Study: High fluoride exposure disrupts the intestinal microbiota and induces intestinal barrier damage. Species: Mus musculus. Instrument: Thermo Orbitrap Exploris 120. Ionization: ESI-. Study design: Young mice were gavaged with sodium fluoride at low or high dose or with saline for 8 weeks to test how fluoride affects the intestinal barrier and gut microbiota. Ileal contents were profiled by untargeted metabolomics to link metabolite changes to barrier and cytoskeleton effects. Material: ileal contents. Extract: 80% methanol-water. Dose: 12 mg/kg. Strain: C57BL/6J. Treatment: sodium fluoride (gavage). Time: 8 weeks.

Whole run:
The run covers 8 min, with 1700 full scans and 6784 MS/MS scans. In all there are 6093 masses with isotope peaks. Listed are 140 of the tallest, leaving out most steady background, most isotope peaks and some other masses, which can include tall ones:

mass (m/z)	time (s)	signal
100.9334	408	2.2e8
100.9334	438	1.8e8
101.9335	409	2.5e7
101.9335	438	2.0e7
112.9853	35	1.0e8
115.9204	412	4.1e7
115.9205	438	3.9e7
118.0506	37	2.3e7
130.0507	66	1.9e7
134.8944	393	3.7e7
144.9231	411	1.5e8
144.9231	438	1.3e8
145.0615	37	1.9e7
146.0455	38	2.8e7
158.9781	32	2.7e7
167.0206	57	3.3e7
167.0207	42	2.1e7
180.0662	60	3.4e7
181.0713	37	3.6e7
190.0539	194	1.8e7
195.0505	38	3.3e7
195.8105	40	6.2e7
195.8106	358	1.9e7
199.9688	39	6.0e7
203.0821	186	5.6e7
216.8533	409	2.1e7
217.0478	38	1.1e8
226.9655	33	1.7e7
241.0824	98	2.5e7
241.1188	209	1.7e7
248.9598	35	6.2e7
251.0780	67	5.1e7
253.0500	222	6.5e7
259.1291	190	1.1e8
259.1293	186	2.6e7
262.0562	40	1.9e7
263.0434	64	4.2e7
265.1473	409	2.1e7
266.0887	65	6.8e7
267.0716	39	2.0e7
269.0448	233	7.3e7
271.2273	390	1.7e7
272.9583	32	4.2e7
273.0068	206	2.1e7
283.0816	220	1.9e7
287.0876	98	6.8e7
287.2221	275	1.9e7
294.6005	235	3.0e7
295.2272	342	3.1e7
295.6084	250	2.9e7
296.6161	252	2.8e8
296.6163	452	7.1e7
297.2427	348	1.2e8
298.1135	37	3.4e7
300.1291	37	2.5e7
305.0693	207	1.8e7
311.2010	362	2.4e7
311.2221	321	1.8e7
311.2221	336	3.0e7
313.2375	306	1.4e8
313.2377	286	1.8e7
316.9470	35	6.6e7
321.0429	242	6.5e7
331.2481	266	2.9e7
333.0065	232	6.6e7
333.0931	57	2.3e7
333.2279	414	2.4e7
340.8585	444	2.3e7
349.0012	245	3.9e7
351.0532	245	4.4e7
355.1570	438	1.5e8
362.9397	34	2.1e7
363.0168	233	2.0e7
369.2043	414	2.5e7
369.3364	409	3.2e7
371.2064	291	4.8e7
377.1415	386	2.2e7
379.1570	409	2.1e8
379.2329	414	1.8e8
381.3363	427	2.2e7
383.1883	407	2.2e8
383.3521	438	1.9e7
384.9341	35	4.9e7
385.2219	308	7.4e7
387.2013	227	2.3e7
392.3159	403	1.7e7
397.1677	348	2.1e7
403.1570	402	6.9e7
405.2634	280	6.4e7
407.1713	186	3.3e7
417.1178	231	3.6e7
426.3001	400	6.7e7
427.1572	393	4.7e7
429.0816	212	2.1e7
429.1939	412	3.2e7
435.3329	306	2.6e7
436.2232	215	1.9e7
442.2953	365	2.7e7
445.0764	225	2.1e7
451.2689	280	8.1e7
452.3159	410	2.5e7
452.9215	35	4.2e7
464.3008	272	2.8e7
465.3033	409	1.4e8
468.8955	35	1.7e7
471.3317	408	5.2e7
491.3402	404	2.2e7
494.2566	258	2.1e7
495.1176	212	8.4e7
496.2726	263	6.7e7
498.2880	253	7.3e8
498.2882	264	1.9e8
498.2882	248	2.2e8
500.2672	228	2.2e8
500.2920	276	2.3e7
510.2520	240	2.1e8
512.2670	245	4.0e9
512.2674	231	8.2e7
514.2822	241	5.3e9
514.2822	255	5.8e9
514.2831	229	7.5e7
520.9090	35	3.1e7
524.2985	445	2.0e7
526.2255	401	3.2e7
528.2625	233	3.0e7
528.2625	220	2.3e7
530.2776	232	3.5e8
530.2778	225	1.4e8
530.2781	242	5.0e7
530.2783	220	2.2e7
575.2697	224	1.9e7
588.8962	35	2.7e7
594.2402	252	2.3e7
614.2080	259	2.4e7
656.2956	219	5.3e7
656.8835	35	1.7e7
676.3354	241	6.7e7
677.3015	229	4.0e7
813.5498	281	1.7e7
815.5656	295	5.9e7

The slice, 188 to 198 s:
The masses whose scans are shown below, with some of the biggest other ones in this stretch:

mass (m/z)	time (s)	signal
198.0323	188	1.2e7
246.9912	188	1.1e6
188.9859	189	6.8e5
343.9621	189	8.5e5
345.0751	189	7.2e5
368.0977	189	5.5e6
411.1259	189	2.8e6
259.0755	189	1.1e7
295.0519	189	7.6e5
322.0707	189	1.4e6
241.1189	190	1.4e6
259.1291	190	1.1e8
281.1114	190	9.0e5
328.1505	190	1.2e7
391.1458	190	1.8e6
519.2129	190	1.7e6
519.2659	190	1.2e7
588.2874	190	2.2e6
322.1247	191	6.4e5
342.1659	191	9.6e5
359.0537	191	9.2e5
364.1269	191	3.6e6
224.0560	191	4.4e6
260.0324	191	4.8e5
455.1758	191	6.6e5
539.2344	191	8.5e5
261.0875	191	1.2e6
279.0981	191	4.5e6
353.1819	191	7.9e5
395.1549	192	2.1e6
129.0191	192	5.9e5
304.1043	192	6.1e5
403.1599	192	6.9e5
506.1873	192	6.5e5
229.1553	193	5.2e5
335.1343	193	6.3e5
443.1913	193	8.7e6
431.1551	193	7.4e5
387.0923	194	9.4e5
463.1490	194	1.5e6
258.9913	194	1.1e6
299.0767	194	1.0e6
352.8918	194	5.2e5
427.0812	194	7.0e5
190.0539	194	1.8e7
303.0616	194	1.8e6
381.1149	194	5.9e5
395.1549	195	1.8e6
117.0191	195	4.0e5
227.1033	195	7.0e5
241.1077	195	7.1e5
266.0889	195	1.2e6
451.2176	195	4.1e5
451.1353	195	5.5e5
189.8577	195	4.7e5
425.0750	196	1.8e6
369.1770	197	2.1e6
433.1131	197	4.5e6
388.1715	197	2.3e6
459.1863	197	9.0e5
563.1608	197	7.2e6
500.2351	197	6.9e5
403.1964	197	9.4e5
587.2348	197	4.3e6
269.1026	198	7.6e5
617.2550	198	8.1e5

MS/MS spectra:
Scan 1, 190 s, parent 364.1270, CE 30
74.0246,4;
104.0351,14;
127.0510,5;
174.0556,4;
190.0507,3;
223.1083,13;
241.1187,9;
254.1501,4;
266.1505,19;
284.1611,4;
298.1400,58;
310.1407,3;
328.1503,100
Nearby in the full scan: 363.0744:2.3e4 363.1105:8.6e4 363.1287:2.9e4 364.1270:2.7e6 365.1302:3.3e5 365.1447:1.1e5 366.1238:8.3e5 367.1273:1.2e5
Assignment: Likely formula C14H23N3O6 ([M+Cl]-, ion C14H23ClN3O6-). (p = 0.95).
Peak formulas, by exact mass: 328.1503 = C14H22N3O6- (loss of HCl); 298.1400 = C13H20N3O5- (loss of CH3ClO); 284.1611 = C13H22N3O4- (loss of CHClO2); 266.1505 = C13H20N3O3- (loss of CH3ClO3); 254.1501 = C12H20N3O3-; 241.1187 = C11H17N2O4-; 223.1083 = C11H15N2O3-; 127.0510 = C5H7N2O2-; 104.0351 = C3H6NO3-
Candidates for C14H23N3O6 [M+Cl]-, with the chance of each: CCC(C)C(NC(=O)C1CCC(=O)N1)C(=O)NC(CO)C(=O)O (in silico), p=9%; CC(C)CC(NC(=O)C1CCC(=O)N1)C(=O)NC(CO)C(=O)O (in silico), p=6%; none of these, p=85%

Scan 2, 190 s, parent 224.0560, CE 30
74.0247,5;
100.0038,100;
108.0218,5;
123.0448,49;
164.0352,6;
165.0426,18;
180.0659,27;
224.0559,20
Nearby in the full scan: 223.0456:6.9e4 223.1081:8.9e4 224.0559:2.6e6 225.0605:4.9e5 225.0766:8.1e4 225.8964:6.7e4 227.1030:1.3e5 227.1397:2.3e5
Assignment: The ion is C10H10NO5-. (p = 1.00). Likely class: Carboxylic acids and derivatives.
Peak formulas, by exact mass: 224.0559 = precursor; 180.0659 = C9H10NO3- (loss of CO2); 165.0426 = C8H7NO3-•; 164.0352 = C8H6NO3- (loss of C2H4O2); 123.0448 = C7H7O2-; 100.0038 = C3H2NO3-; 74.0247 = C2H4NO2-

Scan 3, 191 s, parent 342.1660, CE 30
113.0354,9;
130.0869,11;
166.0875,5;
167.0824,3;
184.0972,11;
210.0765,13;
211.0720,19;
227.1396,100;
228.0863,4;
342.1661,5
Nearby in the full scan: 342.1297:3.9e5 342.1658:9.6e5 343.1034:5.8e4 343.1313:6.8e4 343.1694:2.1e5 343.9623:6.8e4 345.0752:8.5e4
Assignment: Likely formula C15H25N3O6 ([M-H]-, ion C15H24N3O6-). (p = 1.00).
Peak formulas, by exact mass: 342.1661 = precursor; 228.0863 = C10H14NO5-; 227.1396 = C11H19N2O3-; 211.0720 = C9H11N2O4-; 210.0765 = C10H12NO4-; 184.0972 = C9H14NO3-; 166.0875 = C9H12NO2-; 130.0869 = C6H12NO2-; 113.0354 = C4H5N2O2-
Candidates for C15H25N3O6 [M-H]-, with the chance of each: Asp-Pro-Ile, CCC(C)C(NC(=O)C1CCCN1C(=O)C(N)CC(=O)O)C(=O)O, p=8%; Asp-Pro-Leu, CC(C)CC(NC(=O)C1CCCN1C(=O)C(N)CC(=O)O)C(=O)O, p=7%; none of these, p=85%

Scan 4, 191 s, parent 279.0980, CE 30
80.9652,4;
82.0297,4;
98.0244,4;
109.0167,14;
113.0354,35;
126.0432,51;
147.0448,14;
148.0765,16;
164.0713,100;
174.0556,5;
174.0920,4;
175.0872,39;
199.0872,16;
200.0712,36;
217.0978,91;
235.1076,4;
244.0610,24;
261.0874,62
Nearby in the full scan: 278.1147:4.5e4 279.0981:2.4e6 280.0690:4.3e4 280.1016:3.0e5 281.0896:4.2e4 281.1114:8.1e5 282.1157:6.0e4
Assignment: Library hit: Asp-Phe; C13H16N2O5; [M-H]-; NC(CC(=O)O)C(O)=NC(Cc1ccccc1)C(=O)O. Compound class: Organic acids and derivatives / Carboxylic acids and derivatives.
Peak formulas, by exact mass: 261.0874 = C13H13N2O4- (loss of H2O); 244.0610 = C13H10NO4- (loss of H2O + NH3); 217.0978 = C12H13N2O2- (loss of CH2O3); 200.0712 = C12H10NO2- (loss of CH5NO3); 199.0872 = C12H11N2O- (loss of CH4O4); 175.0872 = C10H11N2O-; 174.0920 = C11H12NO-; 174.0556 = C10H8NO2-; 164.0713 = C9H10NO2-; 148.0765 = C9H10NO-; 147.0448 = C9H7O2- (piece *C(Cc1ccccc1)C(=O)O); 126.0432 = C5H6N2O2-•; 113.0354 = C4H5N2O2-; 109.0167 = C5H3NO2-•; 98.0244 = C4H4NO2-; 82.0297 = C4H4NO-

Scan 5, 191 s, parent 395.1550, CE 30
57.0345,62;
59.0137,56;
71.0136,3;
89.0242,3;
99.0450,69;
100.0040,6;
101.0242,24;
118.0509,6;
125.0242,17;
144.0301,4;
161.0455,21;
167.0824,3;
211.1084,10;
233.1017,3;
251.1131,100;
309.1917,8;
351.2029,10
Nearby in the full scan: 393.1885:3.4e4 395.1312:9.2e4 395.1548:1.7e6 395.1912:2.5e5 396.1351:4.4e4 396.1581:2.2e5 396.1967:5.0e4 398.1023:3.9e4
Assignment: Likely formula C16H28O11 ([M-H]-, ion C16H27O11-). (p = 0.97).
Peak formulas, by exact mass: 251.1131 = C10H19O7-; 161.0455 = C6H9O5-; 125.0242 = C6H5O3-; 101.0242 = C4H5O3-; 99.0450 = C5H7O2-; 59.0137 = C2H3O2-; 57.0345 = C3H5O-
Candidates for C16H28O11 [M-H]-, with the chance of each: CC(O)C(C)OC1OC(COC(=O)CC(C)(O)CC(=O)O)C(O)C(O)C1O (in silico), p=12%; none of these, p=88%

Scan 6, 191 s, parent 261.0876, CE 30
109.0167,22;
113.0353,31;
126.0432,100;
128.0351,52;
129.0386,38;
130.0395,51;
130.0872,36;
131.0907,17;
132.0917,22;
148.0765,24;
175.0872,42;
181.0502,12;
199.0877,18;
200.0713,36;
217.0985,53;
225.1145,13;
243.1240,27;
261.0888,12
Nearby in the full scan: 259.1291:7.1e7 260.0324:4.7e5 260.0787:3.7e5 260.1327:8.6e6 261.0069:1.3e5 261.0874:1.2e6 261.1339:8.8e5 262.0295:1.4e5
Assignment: Comes out with scan 4, and the two masses fit one molecule, C13H16N2O5, as [M-H]- there and [M-H-H2O]- here. The ion is then C13H13N2O4-.
Peak formulas, by exact mass: 261.0888 = precursor; 217.0985 = C12H13N2O2- (loss of CO2); 200.0713 = C12H10NO2- (loss of CH3NO2); 199.0877 = C12H11N2O- (loss of CH2O3); 181.0502 = C9H9O4- (loss of C4H4N2); 175.0872 = C10H11N2O- (loss of C3H2O3); 148.0765 = C9H10NO-; 128.0351 = C5H6NO3-; 126.0432 = C5H6N2O2-•; 113.0353 = C4H5N2O2-; 109.0167 = C5H3NO2-•

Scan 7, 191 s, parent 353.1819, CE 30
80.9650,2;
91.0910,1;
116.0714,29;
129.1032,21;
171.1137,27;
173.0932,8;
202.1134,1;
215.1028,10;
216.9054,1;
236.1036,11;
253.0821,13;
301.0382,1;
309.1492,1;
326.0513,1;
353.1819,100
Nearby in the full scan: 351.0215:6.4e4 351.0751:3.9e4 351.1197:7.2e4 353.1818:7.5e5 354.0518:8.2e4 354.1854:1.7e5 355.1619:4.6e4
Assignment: Tentative formulas, best first: C16H25N4O5-, score 0.81. The first would be C16H26N4O5 as [M-H]-. Under C16H25N4O5-: peaks explained: 253.0821 C11H13N2O5-, 236.1036 C11H14N3O3-, 215.1028 C9H15N2O4-, 173.0932 C7H13N2O3-, 171.1137 C8H15N2O2-, 129.1032 C6H13N2O-, 116.0714 C5H10NO2-.

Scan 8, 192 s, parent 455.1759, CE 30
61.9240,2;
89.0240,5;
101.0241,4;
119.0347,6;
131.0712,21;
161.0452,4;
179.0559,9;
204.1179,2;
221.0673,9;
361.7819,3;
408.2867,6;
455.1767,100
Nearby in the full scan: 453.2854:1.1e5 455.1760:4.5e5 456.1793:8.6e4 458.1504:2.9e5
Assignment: Likely formula C18H32O13 ([M-H]-, ion C18H31O13-). (p = 0.92). Likely class: Fatty Acyls.
Peak formulas, by exact mass: 455.1767 = precursor; 179.0559 = C6H11O6-; 161.0452 = C6H9O5-; 131.0712 = C6H11O3-; 119.0347 = C4H7O4-; 101.0241 = C4H5O3-; 89.0240 = C3H5O3-

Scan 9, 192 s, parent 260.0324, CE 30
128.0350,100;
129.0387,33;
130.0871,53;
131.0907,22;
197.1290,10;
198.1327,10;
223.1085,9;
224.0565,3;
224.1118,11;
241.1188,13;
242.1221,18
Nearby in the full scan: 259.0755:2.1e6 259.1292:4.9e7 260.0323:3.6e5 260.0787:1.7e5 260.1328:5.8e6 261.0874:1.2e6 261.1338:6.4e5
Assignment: The ion is C10H11ClNO5-. This ion alone may not settle the call. Some main peaks are unassigned, so the spectrum may be mixed. The spectrum may be mixed.

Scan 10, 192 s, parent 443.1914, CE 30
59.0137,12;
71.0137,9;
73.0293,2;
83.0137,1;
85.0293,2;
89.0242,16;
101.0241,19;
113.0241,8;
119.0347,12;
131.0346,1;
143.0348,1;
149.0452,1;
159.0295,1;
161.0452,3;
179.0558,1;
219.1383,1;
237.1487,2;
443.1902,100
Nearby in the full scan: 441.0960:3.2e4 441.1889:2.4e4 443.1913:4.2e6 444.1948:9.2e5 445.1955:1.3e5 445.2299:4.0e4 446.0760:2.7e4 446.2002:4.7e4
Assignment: The ion is C21H31O10-. (p = 1.00). Likely class: Prenol lipids.
Peak formulas, by exact mass: 443.1902 = precursor; 237.1487 = C14H21O3-; 219.1383 = C14H19O2-; 179.0558 = C6H11O6-; 161.0452 = C6H9O5-; 149.0452 = C5H9O5-; 143.0348 = C6H7O4-; 131.0346 = C5H7O4-; 119.0347 = C4H7O4-; 113.0241 = C5H5O3-; 101.0241 = C4H5O3-; 89.0242 = C3H5O3-; 85.0293 = C4H5O2-; 83.0137 = C4H3O2-; 73.0293 = C3H5O2-; 71.0137 = C3H3O2-; 59.0137 = C2H3O2-

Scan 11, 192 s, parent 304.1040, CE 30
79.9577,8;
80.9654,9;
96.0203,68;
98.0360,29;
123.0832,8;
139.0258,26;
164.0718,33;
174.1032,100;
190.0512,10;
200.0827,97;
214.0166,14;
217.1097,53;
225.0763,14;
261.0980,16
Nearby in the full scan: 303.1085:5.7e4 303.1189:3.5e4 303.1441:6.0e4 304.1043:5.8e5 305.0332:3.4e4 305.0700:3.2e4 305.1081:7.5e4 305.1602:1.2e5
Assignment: Losses from the precursor: HNCO to 261.0980.

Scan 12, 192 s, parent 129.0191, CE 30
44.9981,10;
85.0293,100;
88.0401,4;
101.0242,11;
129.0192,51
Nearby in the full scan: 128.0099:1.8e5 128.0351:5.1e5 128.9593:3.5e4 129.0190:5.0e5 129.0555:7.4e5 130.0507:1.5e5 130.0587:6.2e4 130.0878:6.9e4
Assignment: Likely formula C5H6O4 ([M-H]-, ion C5H5O4-). (p = 0.97).
Peak formulas, by exact mass: 129.0192 = precursor; 101.0242 = C4H5O3- (loss of CO); 85.0293 = C4H5O2- (loss of CO2); 44.9981 = CHO2- (loss of C4H4O2)
Candidates for C5H6O4 [M-H]-, with the chance of each: Citraconic acid, CC(=CC(=O)O)C(=O)O, p=34%; 2-methyl-3,4-dioxobutanoic acid, CC(C(=O)O)C(=O)C=O, p=7%; O=C1CCC(C(=O)O)O1, p=4%; 2,5-dioxopentanoic acid, O=CCCC(=O)C(=O)O, p=4%; none of these, p=51%

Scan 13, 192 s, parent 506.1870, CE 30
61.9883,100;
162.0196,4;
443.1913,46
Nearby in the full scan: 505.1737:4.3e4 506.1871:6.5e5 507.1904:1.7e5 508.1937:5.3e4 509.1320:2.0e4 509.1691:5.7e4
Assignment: The ion is best explained as C21H32NO13-.

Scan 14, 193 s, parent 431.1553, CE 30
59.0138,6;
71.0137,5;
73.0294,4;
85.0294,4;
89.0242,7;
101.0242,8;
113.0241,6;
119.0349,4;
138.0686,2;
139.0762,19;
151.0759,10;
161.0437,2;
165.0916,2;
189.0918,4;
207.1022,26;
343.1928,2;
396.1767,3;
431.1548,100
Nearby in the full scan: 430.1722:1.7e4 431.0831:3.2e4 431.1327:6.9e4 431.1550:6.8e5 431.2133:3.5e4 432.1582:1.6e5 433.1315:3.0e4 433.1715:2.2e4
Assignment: Likely formula C19H28O11 ([M-H]-, ion C19H27O11-). (p = 0.97).
Peak formulas, by exact mass: 431.1548 = precursor; 207.1022 = C12H15O3-; 189.0918 = C12H13O2-; 165.0916 = C10H13O2-; 151.0759 = C9H11O2-; 139.0762 = C8H11O2-; 119.0349 = C4H7O4-; 113.0241 = C5H5O3-; 101.0242 = C4H5O3-; 89.0242 = C3H5O3-; 85.0294 = C4H5O2-; 73.0294 = C3H5O2-; 71.0137 = C3H3O2-; 59.0138 = C2H3O2-

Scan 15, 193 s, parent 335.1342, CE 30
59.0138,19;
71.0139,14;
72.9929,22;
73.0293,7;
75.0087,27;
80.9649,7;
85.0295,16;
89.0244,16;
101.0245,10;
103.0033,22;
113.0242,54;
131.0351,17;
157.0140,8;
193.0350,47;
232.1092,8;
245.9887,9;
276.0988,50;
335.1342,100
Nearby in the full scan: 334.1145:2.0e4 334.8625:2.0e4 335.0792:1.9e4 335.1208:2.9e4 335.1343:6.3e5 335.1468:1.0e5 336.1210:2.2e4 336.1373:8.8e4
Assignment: Likely formula C14H24O9 ([M-H]-, ion C14H23O9-). (p = 0.98).
Peak formulas, by exact mass: 335.1342 = precursor; 193.0350 = C6H9O7-; 157.0140 = C6H5O5-; 131.0351 = C5H7O4-; 113.0242 = C5H5O3-; 103.0033 = C3H3O4-; 101.0245 = C4H5O3-; 89.0244 = C3H5O3-; 85.0295 = C4H5O2-; 75.0087 = C2H3O3-; 73.0293 = C3H5O2-; 72.9929 = C2HO3-; 71.0139 = C3H3O2-; 59.0138 = C2H3O2-

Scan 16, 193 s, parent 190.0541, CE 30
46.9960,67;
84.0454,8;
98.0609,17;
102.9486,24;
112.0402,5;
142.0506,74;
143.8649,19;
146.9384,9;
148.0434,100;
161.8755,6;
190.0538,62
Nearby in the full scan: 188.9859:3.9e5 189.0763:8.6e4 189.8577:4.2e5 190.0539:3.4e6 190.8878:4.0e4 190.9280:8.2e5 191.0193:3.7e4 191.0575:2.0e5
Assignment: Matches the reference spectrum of N-acetyl-dl-methionine. Formula C7H13NO3S, ion [M-H]-, structure OC(=O)C(CCSC)NC(C)=O. Compound class: Organic acids and derivatives > Carboxylic acids and derivatives.
Peak formulas, by exact mass: 190.0538 = precursor; 148.0434 = C5H10NO2S- (loss of C2H2O); 142.0506 = C6H8NO3- (loss of CH4S); 112.0402 = C5H6NO2- (loss of C2H6OS); 98.0609 = C5H8NO- (loss of C2H4O2S); 84.0454 = C4H6NO-; 46.9960 = CH3S-

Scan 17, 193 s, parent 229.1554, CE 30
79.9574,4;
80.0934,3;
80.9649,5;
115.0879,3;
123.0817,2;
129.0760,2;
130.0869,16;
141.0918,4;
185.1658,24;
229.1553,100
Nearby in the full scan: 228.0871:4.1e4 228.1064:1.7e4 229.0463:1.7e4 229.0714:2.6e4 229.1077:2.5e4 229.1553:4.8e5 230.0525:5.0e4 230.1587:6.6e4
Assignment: Likely formula C11H22N2O3 ([M-H]-, ion C11H21N2O3-). (p = 0.96). Likely class: Carboxylic acids and derivatives.
Peak formulas, by exact mass: 229.1553 = precursor; 185.1658 = C10H21N2O- (loss of CO2); 141.0918 = C8H13O2- (loss of C3H8N2O); 130.0869 = C6H12NO2- (loss of C5H9NO); 123.0817 = C8H11O-; 115.0879 = C5H11N2O-
Candidates for C11H22N2O3 [M-H]-, with the chance of each: Valylleucine, CC(C)CC(NC(=O)C(N)C(C)C)C(=O)O, p=19%; ValylIsoleucine, CCC(C)C(NC(=O)C(N)C(C)C)C(=O)O, p=10%; none of these, p=71%

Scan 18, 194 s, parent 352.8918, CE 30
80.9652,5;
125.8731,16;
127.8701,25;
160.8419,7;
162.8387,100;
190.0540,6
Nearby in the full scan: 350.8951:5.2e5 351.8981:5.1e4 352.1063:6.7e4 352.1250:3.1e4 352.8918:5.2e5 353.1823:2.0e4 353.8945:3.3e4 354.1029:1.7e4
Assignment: Reads as inorganic or metal-containing ion. (p = 0.80)

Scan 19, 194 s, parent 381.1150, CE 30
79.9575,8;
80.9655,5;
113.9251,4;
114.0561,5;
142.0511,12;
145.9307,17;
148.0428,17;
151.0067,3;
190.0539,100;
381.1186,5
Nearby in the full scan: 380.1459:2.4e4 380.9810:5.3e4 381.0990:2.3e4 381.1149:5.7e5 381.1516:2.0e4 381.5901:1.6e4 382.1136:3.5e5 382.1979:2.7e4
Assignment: Elutes with scan 16, and together they fit one molecule, C7H13NO3S, as [M-H]- there and [2M-H]- here. That would make the ion C14H25N2O6S2-.
Peak formulas, by exact mass: 381.1186 = precursor; 190.0539 = C7H12NO3S-; 148.0428 = C5H10NO2S-; 142.0511 = C6H8NO3-; 114.0561 = C5H8NO2-; 80.9655 = HO3S-

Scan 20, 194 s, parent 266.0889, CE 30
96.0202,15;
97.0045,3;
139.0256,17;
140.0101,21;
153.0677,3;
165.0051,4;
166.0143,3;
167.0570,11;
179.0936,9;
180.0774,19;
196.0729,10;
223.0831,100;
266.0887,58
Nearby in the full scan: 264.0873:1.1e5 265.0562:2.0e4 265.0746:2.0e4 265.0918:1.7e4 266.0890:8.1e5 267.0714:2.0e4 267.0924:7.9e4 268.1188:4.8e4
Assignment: Likely formula C10H13N5O4 ([M-H]-, ion C10H12N5O4-). (p = 0.99).
Peak formulas, by exact mass: 266.0887 = precursor; 223.0831 = C9H11N4O3- (loss of HNCO); 196.0729 = C8H10N3O3- (loss of C2H2N2O); 180.0774 = C8H10N3O2- (loss of C2H2N2O2); 179.0936 = C8H11N4O- (loss of C2HNO3); 167.0570 = C6H7N4O2- (loss of C4H5NO2); 140.0101 = C4H2N3O3-; 139.0256 = C4H3N4O2-; 96.0202 = C3H2N3O-
Candidates for C10H13N5O4 [M-H]-, with the chance of each: CCCCN1C(=O)C23NC(=O)NC2(NC(=O)N3)C1=O, p=7%; CC1CCC(N2C(=O)NC3(O)C(=O)N=C(N)N=C23)O1 (in silico), p=5%; none of these, p=88%

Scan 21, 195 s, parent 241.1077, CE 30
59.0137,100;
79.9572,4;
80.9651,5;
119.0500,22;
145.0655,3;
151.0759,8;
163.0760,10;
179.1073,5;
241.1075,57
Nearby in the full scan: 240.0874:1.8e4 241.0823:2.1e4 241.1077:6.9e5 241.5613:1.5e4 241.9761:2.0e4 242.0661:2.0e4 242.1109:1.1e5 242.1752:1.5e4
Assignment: The ion is C12H17O5-. (p = 0.99).
Peak formulas, by exact mass: 241.1075 = precursor; 179.1073 = C11H15O2- (loss of CH2O3); 163.0760 = C10H11O2- (loss of C2H6O3); 151.0759 = C9H11O2- (loss of C3H6O3); 119.0500 = C8H7O-; 59.0137 = C2H3O2-

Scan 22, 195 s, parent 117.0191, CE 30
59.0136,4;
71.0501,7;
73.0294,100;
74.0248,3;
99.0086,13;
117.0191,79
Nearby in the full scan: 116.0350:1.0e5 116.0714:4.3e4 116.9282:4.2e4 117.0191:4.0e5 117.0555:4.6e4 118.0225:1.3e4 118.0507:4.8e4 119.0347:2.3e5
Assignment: The ion is C4H5O4-. Possibly formed in the source. (p = 1.00).
Peak formulas, by exact mass: 117.0191 = precursor; 99.0086 = C4H3O3- (loss of H2O); 73.0294 = C3H5O2- (loss of CO2); 59.0136 = C2H3O2- (loss of C2H2O2)

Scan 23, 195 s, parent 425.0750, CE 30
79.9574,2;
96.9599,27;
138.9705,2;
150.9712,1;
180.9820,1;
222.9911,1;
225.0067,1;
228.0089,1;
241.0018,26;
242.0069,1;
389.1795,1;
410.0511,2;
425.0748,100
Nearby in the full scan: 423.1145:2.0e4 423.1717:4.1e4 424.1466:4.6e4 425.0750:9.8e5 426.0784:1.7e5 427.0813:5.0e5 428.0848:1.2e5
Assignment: Likely formula C15H22O12S ([M-H]-, ion C15H21O12S-). (p = 0.97). Likely class: Organooxygen compounds.
Peak formulas, by exact mass: 425.0748 = precursor; 241.0018 = C6H9O8S-; 138.9705 = C2H3O5S-; 96.9599 = HO4S-
Candidates for C15H22O12S [M-H]-, with the chance of each: COc1cc(OC2OC(COS(=O)(=O)O)C(O)C(O)C2O)cc(OC)c1OC, p=31%; none of these, p=69%

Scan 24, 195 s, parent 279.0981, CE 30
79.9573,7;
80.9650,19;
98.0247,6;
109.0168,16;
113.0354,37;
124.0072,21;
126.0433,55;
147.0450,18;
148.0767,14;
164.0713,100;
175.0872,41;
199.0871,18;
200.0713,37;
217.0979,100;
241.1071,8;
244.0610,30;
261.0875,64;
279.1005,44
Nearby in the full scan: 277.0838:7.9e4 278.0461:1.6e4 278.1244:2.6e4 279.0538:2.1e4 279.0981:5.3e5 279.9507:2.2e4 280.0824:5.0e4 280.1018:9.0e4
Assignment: [M-H]-, C13H16N2O5, NC(CC(=O)O)C(O)=NC(Cc1ccccc1)C(=O)O, Asp-Phe [level 2]. Compound class: Organic acids and derivatives > Carboxylic acids and derivatives.
Peak formulas, by exact mass: 279.1005 = precursor; 261.0875 = C13H13N2O4- (loss of H2O); 244.0610 = C13H10NO4- (loss of H2O + NH3); 217.0979 = C12H13N2O2- (loss of CH2O3); 200.0713 = C12H10NO2- (loss of CH5NO3); 199.0871 = C12H11N2O- (loss of CH4O4); 175.0872 = C10H11N2O-; 164.0713 = C9H10NO2-; 148.0767 = C9H10NO-; 147.0450 = C9H7O2- (piece *C(Cc1ccccc1)C(=O)O); 126.0433 = C5H6N2O2-•; 113.0354 = C4H5N2O2-; 109.0168 = C5H3NO2-•; 98.0247 = C4H4NO2-

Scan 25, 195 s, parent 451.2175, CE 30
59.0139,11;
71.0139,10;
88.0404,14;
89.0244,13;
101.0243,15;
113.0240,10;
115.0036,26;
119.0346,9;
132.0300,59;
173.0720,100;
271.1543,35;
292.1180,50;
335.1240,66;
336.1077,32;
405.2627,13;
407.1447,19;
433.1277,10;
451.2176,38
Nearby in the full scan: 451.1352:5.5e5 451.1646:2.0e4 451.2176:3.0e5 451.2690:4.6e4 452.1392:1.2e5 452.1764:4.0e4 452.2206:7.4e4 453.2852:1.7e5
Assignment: Ion formula probably C20H35O11-. This ion alone may not settle the call. The spectrum may be mixed.

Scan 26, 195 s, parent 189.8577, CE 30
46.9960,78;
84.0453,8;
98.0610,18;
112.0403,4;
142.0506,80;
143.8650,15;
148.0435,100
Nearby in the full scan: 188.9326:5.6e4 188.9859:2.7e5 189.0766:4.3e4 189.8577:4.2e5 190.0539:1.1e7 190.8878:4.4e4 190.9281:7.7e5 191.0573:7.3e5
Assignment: Reads as inorganic or metal-containing ion. This scan alone may not settle the call. (p = 0.78) The spectrum may be mixed.

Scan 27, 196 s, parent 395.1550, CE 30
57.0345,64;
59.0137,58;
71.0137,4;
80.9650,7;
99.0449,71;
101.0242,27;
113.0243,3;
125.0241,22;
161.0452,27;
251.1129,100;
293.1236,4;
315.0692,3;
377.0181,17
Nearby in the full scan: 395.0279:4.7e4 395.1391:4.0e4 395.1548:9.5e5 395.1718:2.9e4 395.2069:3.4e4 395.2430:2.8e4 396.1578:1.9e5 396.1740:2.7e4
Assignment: The ion is C16H27O11-. (p = 1.00).
Peak formulas, by exact mass: 251.1129 = C10H19O7-; 161.0452 = C6H9O5-; 125.0241 = C6H5O3-; 101.0242 = C4H5O3-; 99.0449 = C5H7O2-; 71.0137 = C3H3O2-; 59.0137 = C2H3O2-; 57.0345 = C3H5O-

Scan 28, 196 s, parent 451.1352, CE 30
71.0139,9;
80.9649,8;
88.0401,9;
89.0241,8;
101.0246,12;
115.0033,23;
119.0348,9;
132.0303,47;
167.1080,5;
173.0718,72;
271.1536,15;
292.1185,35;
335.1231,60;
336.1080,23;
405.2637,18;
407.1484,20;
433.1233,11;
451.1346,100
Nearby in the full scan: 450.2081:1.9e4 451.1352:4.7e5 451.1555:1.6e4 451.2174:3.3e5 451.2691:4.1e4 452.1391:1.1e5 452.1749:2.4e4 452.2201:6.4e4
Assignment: Likely formula C20H24N2O10 ([M-H]-, ion C20H23N2O10-). (p = 0.99).
Peak formulas, by exact mass: 451.1346 = precursor; 433.1233 = C20H21N2O9- (loss of H2O); 336.1080 = C16H18NO7-; 335.1231 = C16H19N2O6-; 292.1185 = C15H18NO5-; 173.0718 = C10H9N2O-; 167.1080 = C10H15O2-; 132.0303 = C4H6NO4-; 119.0348 = C4H7O4-; 115.0033 = C4H3O4-; 101.0246 = C4H5O3-; 89.0241 = C3H5O3-; 88.0401 = C3H6NO2-; 71.0139 = C3H3O2-
Candidates for C20H24N2O10 [M-H]-, with the chance of each: O=C(O)CC(NC(=O)Cc1cn(C2OC(CO)C(O)C(O)C2O)c2ccccc12)C(=O)O (in silico), p=17%; none of these, p=83%

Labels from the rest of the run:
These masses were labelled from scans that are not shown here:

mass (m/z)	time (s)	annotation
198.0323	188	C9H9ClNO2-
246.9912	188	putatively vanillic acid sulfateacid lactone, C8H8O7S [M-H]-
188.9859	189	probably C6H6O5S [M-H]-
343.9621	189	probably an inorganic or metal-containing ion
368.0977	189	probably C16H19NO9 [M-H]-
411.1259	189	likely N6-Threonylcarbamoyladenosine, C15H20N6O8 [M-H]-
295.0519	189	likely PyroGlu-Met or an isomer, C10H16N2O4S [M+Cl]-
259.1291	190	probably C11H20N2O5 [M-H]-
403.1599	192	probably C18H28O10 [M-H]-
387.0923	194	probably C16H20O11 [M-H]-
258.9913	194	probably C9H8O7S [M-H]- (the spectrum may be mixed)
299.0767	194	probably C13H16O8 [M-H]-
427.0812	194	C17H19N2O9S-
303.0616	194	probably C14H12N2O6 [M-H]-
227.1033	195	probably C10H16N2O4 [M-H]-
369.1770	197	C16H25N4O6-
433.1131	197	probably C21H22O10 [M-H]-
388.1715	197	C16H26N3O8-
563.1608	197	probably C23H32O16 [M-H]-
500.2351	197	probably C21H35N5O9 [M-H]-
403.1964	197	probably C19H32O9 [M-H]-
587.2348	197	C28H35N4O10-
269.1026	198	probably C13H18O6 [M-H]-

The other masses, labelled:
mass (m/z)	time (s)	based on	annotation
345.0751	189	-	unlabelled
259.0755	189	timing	probably [M-H]- of the molecule that gives 295.0519 (likely PyroGlu-Met or an isomer)
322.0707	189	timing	probably [M+NO3]- of the molecule that gives 295.0519 (likely PyroGlu-Met or an isomer)
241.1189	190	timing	probably [M-H-H2O]- of the molecule that gives 259.1291 (C11H20N2O5)
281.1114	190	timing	probably [M+Na-2H]- of the molecule that gives 259.1291 (C11H20N2O5)
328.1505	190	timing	probably [M-H]- of the molecule that gives 364.1269 (C14H23N3O6)
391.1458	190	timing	probably [M+NO3]- of the molecule that gives 364.1269 (C14H23N3O6)
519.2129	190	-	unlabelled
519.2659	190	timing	probably [2M-H]- of the molecule that gives 259.1291 (C11H20N2O5)
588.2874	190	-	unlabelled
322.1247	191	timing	probably [M+NO3]- of the molecule that gives 259.1291 (C11H20N2O5)
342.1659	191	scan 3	probably C15H25N3O6 [M-H]-
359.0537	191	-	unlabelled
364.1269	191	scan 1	probably C14H23N3O6 [M+Cl]-
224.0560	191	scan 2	C10H10NO5-
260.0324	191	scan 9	probably C10H11ClNO5- (the spectrum may be mixed)
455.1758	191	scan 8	probably C18H32O13 [M-H]-
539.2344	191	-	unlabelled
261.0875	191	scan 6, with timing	probably [M-H-H2O]- of the molecule that gives 279.0981 (putatively Asp-Phe)
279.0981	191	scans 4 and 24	putatively Asp-Phe, C13H16N2O5 [M-H]-
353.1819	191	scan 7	unlabelled
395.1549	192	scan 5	probably C16H28O11 [M-H]-
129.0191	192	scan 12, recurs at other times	probably C5H6O4 [M-H]- (perhaps background, or a peak's tail)
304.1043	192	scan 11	unlabelled
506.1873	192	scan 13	C21H32NO13-
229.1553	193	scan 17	probably C11H22N2O3 [M-H]-
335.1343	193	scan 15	probably C14H24O9 [M-H]-
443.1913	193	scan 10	C21H31O10-
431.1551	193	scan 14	probably C19H28O11 [M-H]-
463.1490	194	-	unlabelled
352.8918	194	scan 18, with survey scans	probably an isotope peak of 350.8950
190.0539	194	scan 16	putatively N-acetyl-dl-methionine, C7H13NO3S [M-H]-
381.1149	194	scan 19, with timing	probably [2M-H]- of the molecule that gives 190.0539 (putatively N-acetyl-dl-methionine)
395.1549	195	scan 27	C16H27O11-
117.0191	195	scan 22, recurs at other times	C4H5O4- (perhaps background, or a peak's tail)
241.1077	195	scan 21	C12H17O5-
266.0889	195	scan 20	probably C10H13N5O4 [M-H]-
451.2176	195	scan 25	tentatively C20H35O11- (the spectrum may be mixed)
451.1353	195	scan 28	probably C20H24N2O10 [M-H]-
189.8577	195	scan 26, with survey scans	probably an isotope peak of 187.8606
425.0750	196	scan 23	probably C15H22O12S [M-H]-
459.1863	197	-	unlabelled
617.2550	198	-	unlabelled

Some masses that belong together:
- At 189 s, 3 masses probably come from one molecule, likely PyroGlu-Met or an isomer (C10H16N2O4S): 295.0519 [M+Cl]-, 259.0755 [M-H]- and 322.0707 [M+NO3]-.
- At 190 s, 5 masses probably come from one molecule, C11H20N2O5: 259.1291 [M-H]-, 322.1247 [M+NO3]-, 281.1114 [M+Na-2H]-, 241.1189 [M-H-H2O]- and 519.2659 [2M-H]-.
- At 191 s, 3 masses probably come from one molecule, C14H23N3O6: 364.1269 [M+Cl]-, 328.1505 [M-H]- and 391.1458 [M+NO3]-.
- At 191 s, 2 masses probably come from one molecule, putatively Asp-Phe (C13H16N2O5): 279.0981 [M-H]- and 261.0875 [M-H-H2O]-.
- At 194 s, 2 masses probably come from one molecule, putatively N-acetyl-dl-methionine (C7H13NO3S): 190.0539 [M-H]- and 381.1149 [2M-H]-.